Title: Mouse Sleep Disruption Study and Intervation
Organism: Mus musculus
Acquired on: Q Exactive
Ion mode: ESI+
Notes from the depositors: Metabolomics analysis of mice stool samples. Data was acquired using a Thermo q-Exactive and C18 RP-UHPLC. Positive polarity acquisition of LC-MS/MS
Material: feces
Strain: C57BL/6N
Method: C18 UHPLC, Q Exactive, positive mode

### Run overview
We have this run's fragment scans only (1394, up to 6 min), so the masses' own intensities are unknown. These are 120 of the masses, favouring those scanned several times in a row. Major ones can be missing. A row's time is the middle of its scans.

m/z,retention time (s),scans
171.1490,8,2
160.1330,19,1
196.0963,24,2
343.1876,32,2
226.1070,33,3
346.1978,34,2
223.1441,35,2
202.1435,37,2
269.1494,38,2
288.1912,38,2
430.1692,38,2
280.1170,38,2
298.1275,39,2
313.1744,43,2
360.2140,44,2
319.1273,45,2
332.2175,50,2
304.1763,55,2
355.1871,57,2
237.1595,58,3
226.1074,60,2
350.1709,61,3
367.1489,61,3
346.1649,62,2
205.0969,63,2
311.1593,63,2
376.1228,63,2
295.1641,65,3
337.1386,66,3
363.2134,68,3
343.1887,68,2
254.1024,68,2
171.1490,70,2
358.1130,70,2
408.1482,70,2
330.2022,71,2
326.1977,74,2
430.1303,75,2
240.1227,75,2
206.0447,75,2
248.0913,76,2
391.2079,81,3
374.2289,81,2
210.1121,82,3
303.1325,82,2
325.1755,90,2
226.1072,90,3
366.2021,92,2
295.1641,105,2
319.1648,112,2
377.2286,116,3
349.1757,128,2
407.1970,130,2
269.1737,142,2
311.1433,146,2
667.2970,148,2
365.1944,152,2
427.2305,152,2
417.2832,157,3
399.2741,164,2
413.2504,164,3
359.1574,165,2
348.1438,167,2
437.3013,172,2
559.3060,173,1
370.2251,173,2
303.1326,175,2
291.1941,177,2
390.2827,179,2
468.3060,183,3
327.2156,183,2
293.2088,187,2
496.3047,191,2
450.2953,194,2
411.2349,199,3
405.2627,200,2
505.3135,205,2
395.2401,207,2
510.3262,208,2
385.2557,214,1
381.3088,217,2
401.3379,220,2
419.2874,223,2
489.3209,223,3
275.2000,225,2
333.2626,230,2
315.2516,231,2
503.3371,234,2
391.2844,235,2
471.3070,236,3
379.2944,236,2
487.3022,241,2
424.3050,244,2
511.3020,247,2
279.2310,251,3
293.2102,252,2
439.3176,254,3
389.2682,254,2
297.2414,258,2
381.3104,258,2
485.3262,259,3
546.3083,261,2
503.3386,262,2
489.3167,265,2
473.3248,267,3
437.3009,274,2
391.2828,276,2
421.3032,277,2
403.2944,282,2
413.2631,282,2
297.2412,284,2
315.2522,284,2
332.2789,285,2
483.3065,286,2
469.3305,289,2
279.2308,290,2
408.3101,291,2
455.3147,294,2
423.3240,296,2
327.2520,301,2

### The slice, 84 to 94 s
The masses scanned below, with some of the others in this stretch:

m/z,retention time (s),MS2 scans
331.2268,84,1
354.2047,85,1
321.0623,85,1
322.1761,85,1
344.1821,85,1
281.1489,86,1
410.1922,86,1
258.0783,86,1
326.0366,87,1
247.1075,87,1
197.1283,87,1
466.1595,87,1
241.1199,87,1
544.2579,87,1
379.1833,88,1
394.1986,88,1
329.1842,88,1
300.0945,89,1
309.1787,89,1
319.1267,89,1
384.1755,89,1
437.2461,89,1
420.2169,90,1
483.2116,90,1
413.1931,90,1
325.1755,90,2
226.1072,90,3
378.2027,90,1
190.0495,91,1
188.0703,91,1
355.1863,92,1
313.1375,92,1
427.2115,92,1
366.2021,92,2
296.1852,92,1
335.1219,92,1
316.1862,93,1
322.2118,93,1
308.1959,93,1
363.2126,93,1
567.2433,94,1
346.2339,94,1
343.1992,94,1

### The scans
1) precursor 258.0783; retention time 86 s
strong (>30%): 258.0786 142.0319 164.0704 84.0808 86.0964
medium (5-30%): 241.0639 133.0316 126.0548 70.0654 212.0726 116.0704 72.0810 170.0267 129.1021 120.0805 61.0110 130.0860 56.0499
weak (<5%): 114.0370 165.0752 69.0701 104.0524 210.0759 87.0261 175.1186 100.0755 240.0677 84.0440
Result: C11H16NO4S+; most likely C11H15NO4S as [M+H]+. No structure assigned. Likely class: Carboxylic acids and derivatives.
Peak assignments: 56.0499 C3H6N+ | 61.0110 C2H5S+ | 69.0701 C5H9+ | 70.0654 C4H8N+ | 72.0810 C4H10N+ | 84.0440 C4H6NO+ | 84.0808 C5H10N+ | 86.0964 C5H12N+ | 87.0261 C4H7S+ | 100.0755 C5H10NO+ | 104.0524 C4H10NS+ | 114.0370 C5H8NS+ | 116.0704 C5H10NO2+ | 120.0805 C8H10N+ | 126.0548 C6H8NO2+ | 133.0316 C5H9O2S+ | 142.0319 C6H8NOS+ | 164.0704 C9H10NO2+ loss of C2H6O2S | 170.0267 C7H8NO2S+ loss of C4H8O2 | 210.0759 C10H12NO4+ loss of CH4S | 212.0726 C10H14NO2S+ loss of CH2O2 | 240.0677 C11H14NO3S+ loss of H2O | 258.0786 C11H16NO4S+ (precursor)

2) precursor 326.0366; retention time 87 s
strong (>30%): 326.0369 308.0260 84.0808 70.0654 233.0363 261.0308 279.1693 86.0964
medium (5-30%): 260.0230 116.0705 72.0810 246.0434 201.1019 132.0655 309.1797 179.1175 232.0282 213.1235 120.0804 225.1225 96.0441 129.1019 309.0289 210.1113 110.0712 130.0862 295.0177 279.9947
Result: Best ion formula, uncertain: C11H12N5O3S2+.
Possible structures for C11H11N5O3S2 [M+H]+ (probability): 39% Urothion, CSc1c(C(O)CO)sc2nc3nc(N)[nH]c(=O)c3nc12 | 61% something else
Peak assignments: 70.0654 C4H8N+ | 96.0441 C5H6NO+ | 110.0712 C5H8N3+ | 120.0804 C8H10N+ | 201.1019 C10H11N5+• | 232.0282 C9H6N5OS+ loss of C2H6O2S | 246.0434 C10H8N5OS+ loss of CH4O2S | 260.0230 C10H6N5O2S+ | 261.0308 C10H7N5O2S+• | 279.9947 C9H6N5O2S2+ loss of C2H6O | 295.0177 C10H9N5O2S2+• | 308.0260 C11H10N5O2S2+ loss of H2O | 326.0369 C11H12N5O3S2+ (precursor)

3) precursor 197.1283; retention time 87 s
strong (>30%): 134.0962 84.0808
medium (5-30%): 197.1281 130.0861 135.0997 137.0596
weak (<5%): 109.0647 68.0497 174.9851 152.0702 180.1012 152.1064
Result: Ion formula C10H17N2O2+; adduct and structure open. Likely class: Carboxylic acids and derivatives.
Peak assignments: 84.0808 C5H10N+ | 134.0962 C9H12N+ loss of CH5NO2 | 137.0596 C8H9O2+ loss of C2H8N2 | 197.1281 C10H17N2O2+ (precursor)

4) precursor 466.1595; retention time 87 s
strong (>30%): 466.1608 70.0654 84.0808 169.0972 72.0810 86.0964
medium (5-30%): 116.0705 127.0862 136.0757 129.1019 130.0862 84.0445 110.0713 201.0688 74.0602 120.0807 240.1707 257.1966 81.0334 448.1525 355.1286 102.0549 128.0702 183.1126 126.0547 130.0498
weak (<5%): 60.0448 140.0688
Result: Tentative formulas, best first: C24H24N3O7+ 0.55. Top candidate: [M+H]+ of C24H23N3O7. Under C24H24N3O7+: assigned product ions: 448.1525 C24H22N3O6+, 355.1286 C19H19N2O5+, 201.0688 C16H9+, 183.1126 C9H15N2O2+, 169.0972 C8H13N2O2+, 136.0757 C8H10NO+, 130.0498 C5H8NO3+, 129.1019 C6H13N2O+, 128.0702 C6H10NO2+, 127.0862 C6H11N2O+, 126.0547 C6H8NO2+, 120.0807 C8H10N+, 116.0705 C5H10NO2+, 110.0713 C5H8N3+, 102.0549 C4H8NO2+, 86.0964 C5H12N+, 84.0808 C5H10N+, 84.0445 C4H6NO+, 81.0334 C5H5O+, 74.0602 C3H8NO+, 72.0810 C4H10N+, 70.0654 C4H8N+, 60.0448 C2H6NO+.

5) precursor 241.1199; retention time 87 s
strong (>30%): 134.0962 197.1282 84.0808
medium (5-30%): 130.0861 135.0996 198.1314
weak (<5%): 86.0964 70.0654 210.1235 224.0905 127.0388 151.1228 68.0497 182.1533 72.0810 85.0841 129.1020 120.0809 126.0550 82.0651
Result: Small ions: 134.0962 C9H12N+, 84.0808 C5H10N+. Commonly read as 84.0808 (lysine or pipecolate immonium), though other structures fit.

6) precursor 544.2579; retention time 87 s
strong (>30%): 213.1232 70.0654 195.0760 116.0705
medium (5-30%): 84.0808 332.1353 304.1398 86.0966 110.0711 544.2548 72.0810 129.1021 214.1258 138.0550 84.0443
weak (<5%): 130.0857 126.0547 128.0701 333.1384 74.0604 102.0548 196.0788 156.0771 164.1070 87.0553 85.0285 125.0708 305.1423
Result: C23H38N5O10+; most likely C23H37N5O10 as [M+H]+. No structure assigned. Likely class: Polypeptides. This scan alone may not settle the call.
Peak assignments: 70.0654 C4H8N+ | 72.0810 C4H10N+ | 84.0443 C4H6NO+ | 84.0808 C5H10N+ | 86.0966 C5H12N+ | 110.0711 C5H8N3+ | 116.0705 C5H10NO2+ | 129.1021 C6H13N2O+ | 138.0550 C7H8NO2+ | 195.0760 C9H11N2O3+ | 213.1232 C10H17N2O3+ | 332.1353 C14H22NO8+ | 544.2548 C23H38N5O10+ (precursor)

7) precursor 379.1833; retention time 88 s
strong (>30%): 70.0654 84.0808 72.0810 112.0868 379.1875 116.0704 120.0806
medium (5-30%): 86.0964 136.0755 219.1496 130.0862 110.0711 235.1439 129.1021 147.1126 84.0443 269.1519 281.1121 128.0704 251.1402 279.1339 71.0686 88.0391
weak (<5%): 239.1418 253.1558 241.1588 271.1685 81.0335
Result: Ion formula C17H28N2NaO6+; adduct and structure open. Another ion of the same compound would help confirm this.
Peak assignments: 70.0654 C4H8N+ | 72.0810 C4H10N+ | 81.0335 C5H5O+ | 84.0443 C4H6NO+ | 84.0808 C5H10N+ | 86.0964 C5H12N+ | 88.0391 C3H6NO2+ | 116.0704 C5H10NO2+ | 120.0806 C8H10N+ | 128.0704 C6H10NO2+ | 129.1021 C6H13N2O+ | 136.0755 C8H10NO+ | 147.1126 C6H15N2O2+ | 219.1496 C13H19N2O+ | 235.1439 C13H19N2O2+ | 239.1418 C15H20NaO+ | 269.1519 C16H22NaO2+ | 279.1339 C14H19N2O4+ | 379.1875 C17H28N2NaO6+ (precursor)

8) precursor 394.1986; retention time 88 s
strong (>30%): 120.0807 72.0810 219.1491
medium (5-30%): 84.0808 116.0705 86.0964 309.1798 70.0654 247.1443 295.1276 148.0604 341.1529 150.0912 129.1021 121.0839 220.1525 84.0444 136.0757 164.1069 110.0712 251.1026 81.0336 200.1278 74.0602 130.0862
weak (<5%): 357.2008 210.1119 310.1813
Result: Tentatively Val-Phe-Glu, CC(C)C(N)C(=O)NC(Cc1ccccc1)C(=O)NC(CCC(=O)O)C(=O)O or a related isomer (C19H27N3O6, [M+H]+).
Peak assignments: 70.0654 C4H8N+ | 72.0810 C4H10N+ | 74.0602 C3H8NO+ | 81.0336 C5H5O+ | 84.0444 C4H6NO+ | 84.0808 C5H10N+ | 86.0964 C5H12N+ | 110.0712 C5H8N3+ | 116.0705 C5H10NO2+ | 120.0807 C8H10N+ | 129.1021 C6H13N2O+ | 136.0757 C8H10NO+ | 148.0604 C5H10NO4+ | 150.0912 C9H12NO+ | 164.1069 C10H14NO+ | 200.1278 C10H18NO3+ | 210.1119 C11H16NO3+ | 219.1491 C13H19N2O+ | 247.1443 C14H19N2O2+ | 251.1026 C12H15N2O4+ | 295.1276 C14H19N2O5+ loss of C5H9NO | 309.1798 C16H25N2O4+ loss of C3H3NO2

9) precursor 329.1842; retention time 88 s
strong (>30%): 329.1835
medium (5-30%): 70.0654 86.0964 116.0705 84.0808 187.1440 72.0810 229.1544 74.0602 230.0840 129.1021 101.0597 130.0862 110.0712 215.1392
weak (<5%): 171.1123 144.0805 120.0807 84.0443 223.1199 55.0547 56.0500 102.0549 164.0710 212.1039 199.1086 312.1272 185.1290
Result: Tentative formulas, best first: C19H25N2O3+ 0.30. Small ions: 144.0805 C10H10N+, 120.0807 C8H10N+, 116.0705 C5H10NO2+, 102.0549 C4H8NO2+, 86.0964 C5H12N+, 84.0808 C5H10N+, 84.0443 C4H6NO+, 74.0602 C3H8NO+, 72.0810 C4H10N+, 70.0654 C4H8N+, 56.0500 C3H6N+, 55.0547 C4H7+. Commonly read as 120.0807 (phenylalanine immonium), 86.0964 (leucine or isoleucine immonium), 84.0808 (lysine or pipecolate immonium), though other structures fit.

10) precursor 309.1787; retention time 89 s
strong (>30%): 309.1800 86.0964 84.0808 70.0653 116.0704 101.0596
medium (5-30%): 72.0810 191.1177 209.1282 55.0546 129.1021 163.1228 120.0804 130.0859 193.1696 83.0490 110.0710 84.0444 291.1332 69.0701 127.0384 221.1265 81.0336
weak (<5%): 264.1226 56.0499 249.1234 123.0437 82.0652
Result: C16H25N2O4+; most likely C16H24N2O4 as [M+H]+. No structure assigned.
Peak assignments: 55.0546 C4H7+ | 56.0499 C3H6N+ | 69.0701 C5H9+ | 70.0653 C4H8N+ | 72.0810 C4H10N+ | 81.0336 C5H5O+ | 82.0652 C5H8N+ | 83.0490 C5H7O+ | 84.0444 C4H6NO+ | 84.0808 C5H10N+ | 86.0964 C5H12N+ | 101.0596 C5H9O2+ | 116.0704 C5H10NO2+ | 120.0804 C8H10N+ | 123.0437 C7H7O2+ | 127.0384 C6H7O3+ | 129.1021 C6H13N2O+ | 163.1228 C10H15N2+ | 191.1177 C11H15N2O+ | 193.1696 C12H21N2+ | 209.1282 C11H17N2O2+ | 249.1234 C13H17N2O3+ loss of C3H8O | 264.1226 C14H18NO4+ loss of C2H7N | 309.1800 C16H25N2O4+ (precursor)

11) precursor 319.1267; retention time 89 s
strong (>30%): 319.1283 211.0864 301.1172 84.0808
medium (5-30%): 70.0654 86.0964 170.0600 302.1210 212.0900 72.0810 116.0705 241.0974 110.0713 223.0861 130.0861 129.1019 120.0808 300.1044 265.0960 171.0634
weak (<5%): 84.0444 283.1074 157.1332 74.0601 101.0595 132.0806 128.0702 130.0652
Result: C16H19N2O5+; most likely C16H18N2O5 as [M+H]+. No structure assigned.
Possible structures for C16H18N2O5 [M+H]+ (probability): 11% 1-(9H-pyrido[3,4-b]indol-1-yl)pentane-1,2,3,4,5-pentol, OCC(O)C(O)C(O)C(O)c1nccc2c1[nH]c1ccccc12 (in silico) | 6% OCc1cc2c([nH]c3ccccc32)c(C(O)C(O)C(O)CO)n1 | 4% 1-(1H-perimidin-2-yl)pentane-1,2,3,4,5-pentol, OCC(O)C(O)C(O)C(O)C1=Nc2cccc3cccc(c23)N1 | 79% something else
Peak assignments: 70.0654 C4H8N+ | 72.0810 C4H10N+ | 74.0601 C3H8NO+ | 84.0444 C4H6NO+ | 84.0808 C5H10N+ | 86.0964 C5H12N+ | 101.0595 C5H9O2+ | 116.0705 C5H10NO2+ | 120.0808 C8H10N+ | 129.1019 C6H13N2O+ | 170.0600 C11H8NO+ | 211.0864 C13H11N2O+ | 223.0861 C14H11N2O+ | 241.0974 C14H13N2O2+ loss of C2H6O3 | 265.0960 C16H13N2O2+ loss of 3 H2O | 283.1074 C16H15N2O3+ loss of 2 H2O | 301.1172 C16H17N2O4+ loss of H2O | 319.1283 C16H19N2O5+ (precursor)

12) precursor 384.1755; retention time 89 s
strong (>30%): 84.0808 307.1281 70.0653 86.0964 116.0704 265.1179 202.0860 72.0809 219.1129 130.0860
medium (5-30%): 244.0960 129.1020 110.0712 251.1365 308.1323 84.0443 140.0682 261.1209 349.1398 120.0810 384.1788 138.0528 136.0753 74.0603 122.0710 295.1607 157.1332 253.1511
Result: Best ion formula, uncertain: C17H26N3O7+.
Peak assignments: 70.0653 C4H8N+ | 72.0809 C4H10N+ | 74.0603 C3H8NO+ | 84.0443 C4H6NO+ | 84.0808 C5H10N+ | 86.0964 C5H12N+ | 110.0712 C5H8N3+ | 116.0704 C5H10NO2+ | 120.0810 C8H10N+ | 122.0710 C6H8N3+ | 129.1020 C6H13N2O+ | 136.0753 C8H10NO+ | 157.1332 C8H17N2O+ | 202.0860 C12H12NO2+ | 219.1129 C12H15N2O2+ | 244.0960 C14H14NO3+ | 265.1179 C13H17N2O4+ | 307.1281 C15H19N2O5+ loss of C2H7NO2 | 349.1398 C17H21N2O6+ loss of H2O + NH3 | 384.1788 C17H26N3O7+ (precursor)

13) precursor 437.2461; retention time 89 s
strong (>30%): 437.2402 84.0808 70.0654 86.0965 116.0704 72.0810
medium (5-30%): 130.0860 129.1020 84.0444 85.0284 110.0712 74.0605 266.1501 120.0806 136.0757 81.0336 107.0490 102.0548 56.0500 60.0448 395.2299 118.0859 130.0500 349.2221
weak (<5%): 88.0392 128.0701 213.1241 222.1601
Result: Tentative formulas, best first: C23H37N2O4S+ 0.21. Small ions: 130.0500 C5H8NO3+, 120.0806 C8H10N+, 118.0859 C5H12NO2+, 116.0704 C5H10NO2+, 102.0548 C4H8NO2+, 86.0965 C5H12N+, 85.0284 C4H5O2+, 84.0808 C5H10N+, 84.0444 C4H6NO+, 81.0336 C5H5O+, 74.0605 C3H8NO+, 72.0810 C4H10N+, 70.0654 C4H8N+, 60.0448 C2H6NO+, 56.0500 C3H6N+. Commonly read as 86.0965 (leucine or isoleucine immonium), 84.0808 (lysine or pipecolate immonium), 84.0444 (glutamate or glutamine fragment), though other structures fit.

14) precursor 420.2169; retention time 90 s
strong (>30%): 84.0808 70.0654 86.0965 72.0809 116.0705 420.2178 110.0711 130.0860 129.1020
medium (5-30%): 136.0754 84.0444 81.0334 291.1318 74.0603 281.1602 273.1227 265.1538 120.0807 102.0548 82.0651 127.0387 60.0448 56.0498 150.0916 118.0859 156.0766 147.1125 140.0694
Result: C17H31N4O8+; most likely C17H30N4O8 as [M+H]+. No structure assigned. What was isolated is the M+1 isotope of that ion.

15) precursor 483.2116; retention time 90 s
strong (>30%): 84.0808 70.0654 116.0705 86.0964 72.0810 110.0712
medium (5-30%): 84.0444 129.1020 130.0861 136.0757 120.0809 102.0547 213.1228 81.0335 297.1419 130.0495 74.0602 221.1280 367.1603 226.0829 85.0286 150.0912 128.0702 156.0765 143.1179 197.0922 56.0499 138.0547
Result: Small ions: 130.0495 C5H8NO3+, 120.0809 C8H10N+, 116.0705 C5H10NO2+, 102.0547 C4H8NO2+, 86.0964 C5H12N+, 85.0286 C4H5O2+, 84.0808 C5H10N+, 84.0444 C4H6NO+, 74.0602 C3H8NO+, 72.0810 C4H10N+, 70.0654 C4H8N+, 56.0499 C3H6N+. Commonly read as 120.0809 (phenylalanine immonium), 86.0964 (leucine or isoleucine immonium), 84.0808 (lysine or pipecolate immonium), though other structures fit.

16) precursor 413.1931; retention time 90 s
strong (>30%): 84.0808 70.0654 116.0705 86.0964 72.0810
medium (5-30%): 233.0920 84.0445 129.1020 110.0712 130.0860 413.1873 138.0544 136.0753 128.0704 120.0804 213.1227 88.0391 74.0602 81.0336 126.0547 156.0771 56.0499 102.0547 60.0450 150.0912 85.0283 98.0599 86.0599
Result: Small ions: 120.0804 C8H10N+, 116.0705 C5H10NO2+, 102.0547 C4H8NO2+, 88.0391 C3H6NO2+, 86.0964 C5H12N+, 86.0599 C4H8NO+, 85.0283 C4H5O2+, 84.0808 C5H10N+, 84.0445 C4H6NO+, 81.0336 C5H5O+, 74.0602 C3H8NO+, 72.0810 C4H10N+, 70.0654 C4H8N+, 60.0450 C2H6NO+, 56.0499 C3H6N+. Commonly read as 86.0964 (leucine or isoleucine immonium), 84.0808 (lysine or pipecolate immonium), 84.0445 (glutamate or glutamine fragment), though other structures fit.

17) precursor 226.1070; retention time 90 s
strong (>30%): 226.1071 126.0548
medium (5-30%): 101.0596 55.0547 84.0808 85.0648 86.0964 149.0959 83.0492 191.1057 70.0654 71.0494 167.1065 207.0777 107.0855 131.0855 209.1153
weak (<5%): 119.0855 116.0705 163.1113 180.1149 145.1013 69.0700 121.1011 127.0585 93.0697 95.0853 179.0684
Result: Best ion formula, uncertain: C11H16NO4+.
Peak assignments: 55.0547 C4H7+ | 69.0700 C5H9+ | 70.0654 C4H8N+ | 71.0494 C4H7O+ | 83.0492 C5H7O+ | 84.0808 C5H10N+ | 85.0648 C5H9O+ | 86.0964 C5H12N+ | 93.0697 C7H9+ | 95.0853 C7H11+ | 101.0596 C5H9O2+ | 107.0855 C8H11+ | 116.0705 C5H10NO2+ | 119.0855 C9H11+ | 126.0548 C6H8NO2+ | 131.0855 C10H11+ loss of CH5NO4 | 149.0959 C10H13O+ loss of CH3NO3 | 167.1065 C10H15O2+ loss of CHNO2 | 226.1071 C11H16NO4+ (precursor)

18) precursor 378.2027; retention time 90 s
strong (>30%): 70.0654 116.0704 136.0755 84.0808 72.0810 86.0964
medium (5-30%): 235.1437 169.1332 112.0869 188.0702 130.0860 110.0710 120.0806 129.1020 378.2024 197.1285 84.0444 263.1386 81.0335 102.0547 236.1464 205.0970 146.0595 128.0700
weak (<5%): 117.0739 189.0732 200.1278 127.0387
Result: Tentatively Val-Tyr-Pro, CC(C)C(N)C(=O)NC(Cc1ccc(O)cc1)C(=O)N1CCCC1C(=O)O or a related isomer (C19H27N3O5, [M+H]+).
Possible structures for C19H27N3O5 [M+H]+ (probability): 25% Val-Tyr-Pro, CC(C)C(N)C(=O)NC(Cc1ccc(O)cc1)C(=O)N1CCCC1C(=O)O | 21% Tyr-Val-Pro, CC(C)C(NC(=O)C(N)Cc1ccc(O)cc1)C(=O)N1CCCC1C(=O)O | 54% something else
Peak assignments: 70.0654 C4H8N+ | 72.0810 C4H10N+ | 81.0335 C5H5O+ | 84.0444 C4H6NO+ | 84.0808 C5H10N+ | 86.0964 C5H12N+ | 102.0547 C4H8NO2+ | 110.0710 C5H8N3+ | 112.0869 C5H10N3+ | 116.0704 C5H10NO2+ | 120.0806 C8H10N+ | 127.0387 C6H7O3+ | 128.0700 C6H10NO2+ | 129.1020 C6H13N2O+ | 136.0755 C8H10NO+ | 146.0595 C9H8NO+ | 169.1332 C9H17N2O+ | 188.0702 C11H10NO2+ | 197.1285 C10H17N2O2+ | 200.1278 C10H18NO3+ | 205.0970 C11H13N2O2+ | 235.1437 C13H19N2O2+ | 263.1386 C14H19N2O3+ | 378.2024 C19H28N3O5+ (precursor)

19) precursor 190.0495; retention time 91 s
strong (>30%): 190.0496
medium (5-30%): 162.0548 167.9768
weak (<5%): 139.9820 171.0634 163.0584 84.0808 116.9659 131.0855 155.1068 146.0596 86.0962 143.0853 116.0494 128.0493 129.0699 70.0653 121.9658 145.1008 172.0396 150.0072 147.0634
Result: Tentatively Kynurenic acid, O=C(O)c1cc(=O)c2ccccc2[nH]1 (C10H7NO3, [M+H]+). Likely class: Quinolines and derivatives.
Possible structures for C10H7NO3 [M+H]+ (probability): 58% Kynurenic acid, O=C(O)c1cc(=O)c2ccccc2[nH]1 | 42% something else
Peak assignments: 146.0596 C9H8NO+ loss of CO2 | 162.0548 C9H8NO2+ loss of CO | 190.0496 C10H8NO3+ (precursor)

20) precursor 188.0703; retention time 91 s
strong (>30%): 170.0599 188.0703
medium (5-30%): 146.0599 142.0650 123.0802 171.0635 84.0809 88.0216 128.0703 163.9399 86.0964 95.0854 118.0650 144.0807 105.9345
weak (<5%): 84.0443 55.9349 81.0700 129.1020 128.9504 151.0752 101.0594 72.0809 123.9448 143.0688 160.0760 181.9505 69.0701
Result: Ion formula C11H10NO2+; adduct and structure open.
Peak assignments: 84.0443 C4H6NO+ | 118.0650 C8H8N+ loss of C3H2O2 | 142.0650 C10H8N+ loss of CH2O2 | 144.0807 C10H10N+ loss of CO2 | 146.0599 C9H8NO+ loss of C2H2O | 170.0599 C11H8NO+ loss of H2O | 188.0703 C11H10NO2+ (precursor)

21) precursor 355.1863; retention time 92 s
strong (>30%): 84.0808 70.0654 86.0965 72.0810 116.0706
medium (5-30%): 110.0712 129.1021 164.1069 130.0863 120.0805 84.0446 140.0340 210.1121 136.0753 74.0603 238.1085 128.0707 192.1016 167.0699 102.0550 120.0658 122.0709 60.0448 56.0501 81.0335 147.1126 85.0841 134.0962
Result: Best ion formula, uncertain: C17H27N2O6+.
Peak assignments: 56.0501 C3H6N+ | 60.0448 C2H6NO+ | 70.0654 C4H8N+ | 72.0810 C4H10N+ | 74.0603 C3H8NO+ | 81.0335 C5H5O+ | 84.0446 C4H6NO+ | 84.0808 C5H10N+ | 86.0965 C5H12N+ | 102.0550 C4H8NO2+ | 116.0706 C5H10NO2+ | 120.0658 C4H10NO3+ | 120.0805 C8H10N+ | 128.0707 C6H10NO2+ | 129.1021 C6H13N2O+ | 134.0962 C9H12N+ | 136.0753 C8H10NO+ | 140.0340 C6H6NO3+ | 147.1126 C6H15N2O2+ | 164.1069 C10H14NO+ | 167.0699 C9H11O3+ | 192.1016 C11H14NO2+ | 210.1121 C11H16NO3+ | 238.1085 C12H16NO4+

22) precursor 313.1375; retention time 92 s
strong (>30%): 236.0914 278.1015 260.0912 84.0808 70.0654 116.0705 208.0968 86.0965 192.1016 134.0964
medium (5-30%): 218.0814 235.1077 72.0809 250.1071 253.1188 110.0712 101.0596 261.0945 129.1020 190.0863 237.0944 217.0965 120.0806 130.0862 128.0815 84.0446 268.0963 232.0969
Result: Ion formula C14H21N2O6+; adduct and structure open.
Peak assignments: 70.0654 C4H8N+ | 72.0809 C4H10N+ | 84.0446 C4H6NO+ | 84.0808 C5H10N+ | 86.0965 C5H12N+ | 101.0596 C5H9O2+ | 116.0705 C5H10NO2+ | 120.0806 C8H10N+ | 129.1020 C6H13N2O+ | 134.0964 C9H12N+ | 190.0863 C11H12NO2+ | 192.1016 C11H14NO2+ | 208.0968 C11H14NO3+ | 217.0965 C12H13N2O2+ | 218.0814 C12H12NO3+ | 232.0969 C13H14NO3+ | 235.1077 C12H15N2O3+ loss of C2H6O3 | 236.0914 C12H14NO4+ loss of C2H7NO2 | 250.1071 C13H16NO4+ loss of CH5NO2 | 253.1188 C12H17N2O4+ loss of C2H4O2 | 260.0912 C14H14NO4+ loss of 2 H2O + NH3 | 278.1015 C14H16NO5+ loss of H2O + NH3

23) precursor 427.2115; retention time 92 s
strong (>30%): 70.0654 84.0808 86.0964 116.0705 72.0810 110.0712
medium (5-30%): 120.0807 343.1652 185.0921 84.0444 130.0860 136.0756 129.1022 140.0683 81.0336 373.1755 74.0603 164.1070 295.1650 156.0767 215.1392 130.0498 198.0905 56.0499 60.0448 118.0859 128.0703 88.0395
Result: Small ions: 130.0498 C5H8NO3+, 120.0807 C8H10N+, 118.0859 C5H12NO2+, 116.0705 C5H10NO2+, 88.0395 C3H6NO2+, 86.0964 C5H12N+, 84.0808 C5H10N+, 84.0444 C4H6NO+, 81.0336 C5H5O+, 74.0603 C3H8NO+, 72.0810 C4H10N+, 70.0654 C4H8N+, 60.0448 C2H6NO+, 56.0499 C3H6N+. Commonly read as 120.0807 (phenylalanine immonium), 86.0964 (leucine or isoleucine immonium), 84.0808 (lysine or pipecolate immonium), though other structures fit.

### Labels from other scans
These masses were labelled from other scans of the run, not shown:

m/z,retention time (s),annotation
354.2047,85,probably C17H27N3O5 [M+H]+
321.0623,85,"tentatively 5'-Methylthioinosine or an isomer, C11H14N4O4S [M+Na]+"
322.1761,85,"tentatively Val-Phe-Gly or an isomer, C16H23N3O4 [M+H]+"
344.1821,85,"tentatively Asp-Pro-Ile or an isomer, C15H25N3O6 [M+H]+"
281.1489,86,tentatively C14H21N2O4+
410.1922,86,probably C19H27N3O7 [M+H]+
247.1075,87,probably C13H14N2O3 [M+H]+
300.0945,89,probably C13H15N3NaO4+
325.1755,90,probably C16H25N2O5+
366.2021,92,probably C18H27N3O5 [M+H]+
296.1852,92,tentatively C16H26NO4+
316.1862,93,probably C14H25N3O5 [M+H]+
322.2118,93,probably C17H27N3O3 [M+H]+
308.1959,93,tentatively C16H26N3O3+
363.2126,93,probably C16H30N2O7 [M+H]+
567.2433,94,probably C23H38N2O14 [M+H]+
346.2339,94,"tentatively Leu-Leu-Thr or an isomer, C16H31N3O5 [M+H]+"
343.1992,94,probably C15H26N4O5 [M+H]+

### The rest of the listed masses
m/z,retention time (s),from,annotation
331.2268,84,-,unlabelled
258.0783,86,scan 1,probably C11H15NO4S [M+H]+
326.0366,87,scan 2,tentatively C11H12N5O3S2+
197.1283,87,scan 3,C10H17N2O2+
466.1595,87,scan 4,unlabelled
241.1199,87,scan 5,unlabelled
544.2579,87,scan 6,probably C23H37N5O10 [M+H]+
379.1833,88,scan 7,probably C17H28N2NaO6+
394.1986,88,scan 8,"tentatively Val-Phe-Glu or an isomer, C19H27N3O6 [M+H]+"
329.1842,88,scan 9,unlabelled
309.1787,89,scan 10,probably C16H24N2O4 [M+H]+
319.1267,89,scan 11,probably C16H18N2O5 [M+H]+
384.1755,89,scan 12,tentatively C17H26N3O7+
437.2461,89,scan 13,unlabelled
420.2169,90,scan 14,perhaps an isotope peak of C17H31N4O8+
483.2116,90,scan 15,unlabelled
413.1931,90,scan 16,unlabelled
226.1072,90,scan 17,tentatively C11H16NO4+
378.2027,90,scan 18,"tentatively Val-Tyr-Pro or an isomer, C19H27N3O5 [M+H]+"
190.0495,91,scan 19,"tentatively Kynurenic acid, C10H7NO3 [M+H]+"
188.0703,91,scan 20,C11H10NO2+
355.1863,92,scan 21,tentatively C17H27N2O6+
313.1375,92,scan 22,C14H21N2O6+
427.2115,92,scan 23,unlabelled
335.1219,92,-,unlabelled